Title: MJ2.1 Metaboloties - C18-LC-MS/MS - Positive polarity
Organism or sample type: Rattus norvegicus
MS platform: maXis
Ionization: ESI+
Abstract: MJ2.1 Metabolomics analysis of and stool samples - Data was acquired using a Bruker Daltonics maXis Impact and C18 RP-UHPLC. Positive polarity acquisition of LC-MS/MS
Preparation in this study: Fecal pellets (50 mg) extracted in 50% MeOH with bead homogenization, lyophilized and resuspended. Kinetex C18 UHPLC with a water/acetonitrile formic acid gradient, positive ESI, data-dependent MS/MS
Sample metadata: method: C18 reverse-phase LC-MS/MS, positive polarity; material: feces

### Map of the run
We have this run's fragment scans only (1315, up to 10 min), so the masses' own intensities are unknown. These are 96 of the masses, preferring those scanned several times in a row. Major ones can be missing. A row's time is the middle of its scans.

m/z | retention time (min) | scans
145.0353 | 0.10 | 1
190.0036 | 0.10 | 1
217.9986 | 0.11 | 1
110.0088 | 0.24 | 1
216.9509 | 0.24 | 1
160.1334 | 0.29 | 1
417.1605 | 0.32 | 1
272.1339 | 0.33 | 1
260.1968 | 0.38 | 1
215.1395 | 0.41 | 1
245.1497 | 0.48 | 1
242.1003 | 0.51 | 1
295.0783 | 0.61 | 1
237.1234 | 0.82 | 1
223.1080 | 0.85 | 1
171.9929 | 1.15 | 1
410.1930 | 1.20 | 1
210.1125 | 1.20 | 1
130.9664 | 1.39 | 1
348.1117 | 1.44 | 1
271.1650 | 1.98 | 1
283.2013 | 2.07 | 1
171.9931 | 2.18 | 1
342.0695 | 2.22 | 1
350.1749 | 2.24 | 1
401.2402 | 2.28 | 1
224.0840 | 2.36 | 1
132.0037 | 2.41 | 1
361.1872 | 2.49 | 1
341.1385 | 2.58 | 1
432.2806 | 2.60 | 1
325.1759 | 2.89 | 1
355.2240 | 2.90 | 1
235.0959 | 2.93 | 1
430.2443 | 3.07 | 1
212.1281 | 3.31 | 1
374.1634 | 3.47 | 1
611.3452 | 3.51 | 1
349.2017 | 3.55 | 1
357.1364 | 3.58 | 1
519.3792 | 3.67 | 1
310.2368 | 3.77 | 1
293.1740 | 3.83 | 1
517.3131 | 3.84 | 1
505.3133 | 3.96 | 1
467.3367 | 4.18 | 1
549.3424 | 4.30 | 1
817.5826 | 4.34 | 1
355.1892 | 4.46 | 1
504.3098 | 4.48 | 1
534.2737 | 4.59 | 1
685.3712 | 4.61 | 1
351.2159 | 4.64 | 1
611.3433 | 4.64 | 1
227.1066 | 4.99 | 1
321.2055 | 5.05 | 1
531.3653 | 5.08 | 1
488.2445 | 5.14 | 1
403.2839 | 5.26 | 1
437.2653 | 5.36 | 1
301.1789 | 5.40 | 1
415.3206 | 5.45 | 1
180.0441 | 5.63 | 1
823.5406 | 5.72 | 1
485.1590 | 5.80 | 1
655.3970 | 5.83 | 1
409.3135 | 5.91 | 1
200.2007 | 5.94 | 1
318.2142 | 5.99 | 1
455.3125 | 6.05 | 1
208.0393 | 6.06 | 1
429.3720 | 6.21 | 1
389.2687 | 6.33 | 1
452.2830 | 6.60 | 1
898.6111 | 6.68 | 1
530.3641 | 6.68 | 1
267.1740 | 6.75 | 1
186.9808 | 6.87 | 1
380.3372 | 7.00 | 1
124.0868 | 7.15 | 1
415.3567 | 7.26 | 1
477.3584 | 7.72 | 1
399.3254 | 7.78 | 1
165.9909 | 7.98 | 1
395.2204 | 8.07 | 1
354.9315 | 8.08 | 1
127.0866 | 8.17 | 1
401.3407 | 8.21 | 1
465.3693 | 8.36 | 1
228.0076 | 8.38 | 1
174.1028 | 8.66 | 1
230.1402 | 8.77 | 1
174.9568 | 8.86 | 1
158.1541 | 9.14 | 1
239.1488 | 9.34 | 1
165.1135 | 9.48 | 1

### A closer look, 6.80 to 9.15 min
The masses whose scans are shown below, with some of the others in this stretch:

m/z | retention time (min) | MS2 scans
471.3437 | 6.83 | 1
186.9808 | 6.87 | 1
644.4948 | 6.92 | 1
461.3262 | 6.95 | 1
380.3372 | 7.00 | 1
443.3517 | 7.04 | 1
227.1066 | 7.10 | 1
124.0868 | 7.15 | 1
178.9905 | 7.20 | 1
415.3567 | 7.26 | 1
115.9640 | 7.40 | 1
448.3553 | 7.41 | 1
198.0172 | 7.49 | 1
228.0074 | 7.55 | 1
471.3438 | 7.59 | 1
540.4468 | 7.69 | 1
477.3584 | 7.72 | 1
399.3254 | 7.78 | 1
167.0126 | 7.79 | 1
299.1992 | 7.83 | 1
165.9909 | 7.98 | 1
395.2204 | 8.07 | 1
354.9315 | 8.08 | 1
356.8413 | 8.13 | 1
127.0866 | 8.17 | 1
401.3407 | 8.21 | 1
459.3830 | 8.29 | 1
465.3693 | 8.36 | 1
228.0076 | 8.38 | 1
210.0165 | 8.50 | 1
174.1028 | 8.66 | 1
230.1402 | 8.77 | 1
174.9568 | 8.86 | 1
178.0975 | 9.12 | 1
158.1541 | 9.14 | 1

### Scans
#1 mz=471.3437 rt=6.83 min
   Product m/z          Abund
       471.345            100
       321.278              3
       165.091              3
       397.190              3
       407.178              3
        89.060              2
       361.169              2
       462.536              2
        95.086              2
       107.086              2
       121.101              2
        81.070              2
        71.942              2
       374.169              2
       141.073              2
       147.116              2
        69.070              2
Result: Best ion formula, uncertain: C28H48NaO4+.
Annotated peaks:
- 471.345: C28H48NaO4+ (precursor)
- 165.091: C10H13O2+
- 121.101: C9H13+
- 107.086: C8H11+
- 95.086: C7H11+
- 81.070: C6H9+
- 69.070: C5H9+

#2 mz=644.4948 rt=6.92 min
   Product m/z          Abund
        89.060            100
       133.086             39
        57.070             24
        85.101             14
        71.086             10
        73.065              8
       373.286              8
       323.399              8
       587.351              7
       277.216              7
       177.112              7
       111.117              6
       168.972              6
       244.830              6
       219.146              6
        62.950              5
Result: Tentatively CCCCCCCCCCCCOCCOCCOCCOCCOCCOCCOCCOCCOCCOCCO or a related isomer (C32H66O11, [M+NH4]+). Likely class: Organooxygen compounds.
Annotated peaks:
- 277.216: C18H29O2+
- 177.112: C8H17O4+
- 133.086: C6H13O3+
- 111.117: C8H15+
- 89.060: C4H9O2+
- 85.101: C6H13+
- 73.065: C4H9O+
- 71.086: C5H11+
- 57.070: C4H9+

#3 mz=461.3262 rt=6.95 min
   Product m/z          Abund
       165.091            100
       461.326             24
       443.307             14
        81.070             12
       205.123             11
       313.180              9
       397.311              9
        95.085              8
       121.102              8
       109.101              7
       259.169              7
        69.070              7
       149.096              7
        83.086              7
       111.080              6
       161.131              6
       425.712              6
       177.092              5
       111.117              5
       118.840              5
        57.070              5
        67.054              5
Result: Best ion formula, uncertain: C28H45O5+.
Structure candidates for C28H44O5 [M+H]+, most likely first:
- Cc1c(C)c2c(c(C)c1OC(=O)CCC(=O)O)CCC(C)(CCCC(C)CCCC(C)C)O2, p=0.29
- other, p=0.71
Annotated peaks:
- 461.326: C28H45O5+ (precursor)
- 397.311: C27H41O2+ loss of CH2O2 + H2O
- 259.169: C17H23O2+
- 205.123: C13H17O2+
- 177.092: C11H13O2+
- 165.091: C10H13O2+
- 149.096: C10H13O+
- 121.102: C9H13+
- 111.117: C8H15+
- 111.080: C7H11O+
- 109.101: C8H13+
- 95.085: C7H11+
- 83.086: C6H11+
- 81.070: C6H9+
- 69.070: C5H9+
- 67.054: C5H7+
- 57.070: C4H9+

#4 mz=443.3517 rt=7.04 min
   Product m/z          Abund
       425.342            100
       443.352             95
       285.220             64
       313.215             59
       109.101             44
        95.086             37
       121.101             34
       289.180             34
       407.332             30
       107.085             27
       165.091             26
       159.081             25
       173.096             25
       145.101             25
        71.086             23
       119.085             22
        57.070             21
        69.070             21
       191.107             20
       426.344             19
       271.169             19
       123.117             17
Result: Likely formula C29H46O3 ([M+H]+, ion C29H47O3+).
Annotated peaks:
- 443.352: C29H47O3+ (precursor)
- 425.342: C29H45O2+ loss of H2O
- 407.332: C29H43O+ loss of 2 H2O
- 289.180: C18H25O3+
- 285.220: C20H29O+
- 271.169: C18H23O2+
- 191.107: C12H15O2+
- 173.096: C12H13O+
- 165.091: C10H13O2+
- 159.081: C11H11O+
- 145.101: C11H13+
- 123.117: C9H15+
- 121.101: C9H13+
- 119.085: C9H11+
- 109.101: C8H13+
- 107.085: C8H11+
- 95.086: C7H11+
- 71.086: C5H11+
- 69.070: C5H9+
- 57.070: C4H9+

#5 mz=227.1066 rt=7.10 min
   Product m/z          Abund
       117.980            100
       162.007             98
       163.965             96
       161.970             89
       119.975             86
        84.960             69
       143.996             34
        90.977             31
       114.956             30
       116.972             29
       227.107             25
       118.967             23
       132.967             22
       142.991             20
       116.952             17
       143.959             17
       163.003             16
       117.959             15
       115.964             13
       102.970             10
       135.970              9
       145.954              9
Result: Best ion formula, uncertain: C15H15O2+. This spectrum alone may not be enough to confirm it. Some main peaks are unassigned, so the spectrum may be mixed.

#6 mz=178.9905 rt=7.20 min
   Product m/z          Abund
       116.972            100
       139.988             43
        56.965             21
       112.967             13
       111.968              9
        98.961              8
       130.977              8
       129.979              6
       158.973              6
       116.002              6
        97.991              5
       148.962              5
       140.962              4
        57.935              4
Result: Reads as inorganic or metal-containing ion.

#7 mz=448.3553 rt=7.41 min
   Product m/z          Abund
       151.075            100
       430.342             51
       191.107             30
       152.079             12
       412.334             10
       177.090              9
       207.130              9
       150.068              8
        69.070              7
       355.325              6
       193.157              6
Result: By mass alone: 69.070 C5H9+. Tentative formulas, best first: C26H46N3O3+, score 0.12.

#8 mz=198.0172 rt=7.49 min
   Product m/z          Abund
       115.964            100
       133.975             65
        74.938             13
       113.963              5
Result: Reads as inorganic or metal-containing ion.

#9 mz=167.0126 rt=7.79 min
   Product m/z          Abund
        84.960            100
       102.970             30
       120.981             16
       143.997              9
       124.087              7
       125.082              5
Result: Reads as inorganic or metal-containing ion.

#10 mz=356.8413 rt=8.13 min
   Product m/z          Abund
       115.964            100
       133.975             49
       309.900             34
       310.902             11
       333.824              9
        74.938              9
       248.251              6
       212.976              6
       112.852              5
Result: Reads as inorganic or metal-containing ion.

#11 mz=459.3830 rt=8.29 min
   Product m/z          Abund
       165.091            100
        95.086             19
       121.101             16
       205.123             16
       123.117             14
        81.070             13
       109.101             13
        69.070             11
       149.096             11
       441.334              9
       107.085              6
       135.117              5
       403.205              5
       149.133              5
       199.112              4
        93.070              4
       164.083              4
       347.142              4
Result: Likely formula C30H50O3 ([M+H]+, ion C30H51O3+). Likely class: Prenol lipids.
Structure candidates for C30H50O3 [M+H]+, most likely first:
- CC(=O)C(C)CCCC(C)CCCC(C)CCCC1(C)CCc2c(C)c(O)c(C)c(C)c2O1, p=0.12
- other, p=0.88
Annotated peaks:
- 205.123: C13H17O2+
- 199.112: C14H15O+
- 165.091: C10H13O2+
- 149.133: C11H17+
- 149.096: C10H13O+
- 135.117: C10H15+
- 123.117: C9H15+
- 121.101: C9H13+
- 109.101: C8H13+
- 107.085: C8H11+
- 95.086: C7H11+
- 93.070: C7H9+
- 81.070: C6H9+
- 69.070: C5H9+

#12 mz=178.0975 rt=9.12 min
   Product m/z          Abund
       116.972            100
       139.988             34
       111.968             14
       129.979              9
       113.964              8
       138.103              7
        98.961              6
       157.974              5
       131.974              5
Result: Composition C9H12N3O+; not identified further. This scan alone may not settle the call. Some main peaks are unassigned, so the spectrum may be mixed.

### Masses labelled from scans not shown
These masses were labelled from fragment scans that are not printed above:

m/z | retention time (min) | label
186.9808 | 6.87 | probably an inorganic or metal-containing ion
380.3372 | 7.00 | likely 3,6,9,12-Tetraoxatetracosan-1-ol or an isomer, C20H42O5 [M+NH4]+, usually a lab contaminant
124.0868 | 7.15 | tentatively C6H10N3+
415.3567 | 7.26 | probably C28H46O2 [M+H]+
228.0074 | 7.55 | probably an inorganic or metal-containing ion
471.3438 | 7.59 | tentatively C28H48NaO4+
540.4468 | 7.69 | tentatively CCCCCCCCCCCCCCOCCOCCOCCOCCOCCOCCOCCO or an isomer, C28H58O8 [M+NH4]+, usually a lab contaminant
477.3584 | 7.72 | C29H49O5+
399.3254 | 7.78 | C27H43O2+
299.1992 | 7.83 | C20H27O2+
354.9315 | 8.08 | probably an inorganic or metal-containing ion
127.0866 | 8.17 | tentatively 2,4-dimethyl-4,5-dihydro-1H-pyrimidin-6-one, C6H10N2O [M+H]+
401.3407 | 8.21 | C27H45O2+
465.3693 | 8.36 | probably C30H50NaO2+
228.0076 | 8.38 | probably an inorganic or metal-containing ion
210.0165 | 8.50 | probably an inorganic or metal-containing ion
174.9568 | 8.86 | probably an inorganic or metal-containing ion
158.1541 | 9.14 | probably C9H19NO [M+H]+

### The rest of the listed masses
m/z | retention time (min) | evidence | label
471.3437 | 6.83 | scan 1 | tentatively C28H48NaO4+
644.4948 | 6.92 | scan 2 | tentatively CCCCCCCCCCCCOCCOCCOCCOCCOCCOCCOCCOCCOCCOCCO or an isomer, C32H66O11 [M+NH4]+, usually a lab contaminant
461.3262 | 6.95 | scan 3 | tentatively C28H45O5+
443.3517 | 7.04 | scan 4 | probably C29H46O3 [M+H]+
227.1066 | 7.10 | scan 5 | tentatively C15H15O2+ (the spectrum may be mixed)
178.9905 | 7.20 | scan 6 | probably an inorganic or metal-containing ion
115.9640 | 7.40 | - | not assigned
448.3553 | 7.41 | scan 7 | not assigned
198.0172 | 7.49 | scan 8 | probably an inorganic or metal-containing ion
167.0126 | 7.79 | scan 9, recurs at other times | probably an inorganic or metal-containing ion (perhaps background, or a peak's tail)
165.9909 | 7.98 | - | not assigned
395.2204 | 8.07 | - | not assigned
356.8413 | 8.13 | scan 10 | probably an inorganic or metal-containing ion
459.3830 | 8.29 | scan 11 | probably C30H50O3 [M+H]+
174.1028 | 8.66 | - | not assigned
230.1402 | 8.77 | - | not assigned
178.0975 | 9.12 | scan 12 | probably C9H12N3O+ (the spectrum may be mixed)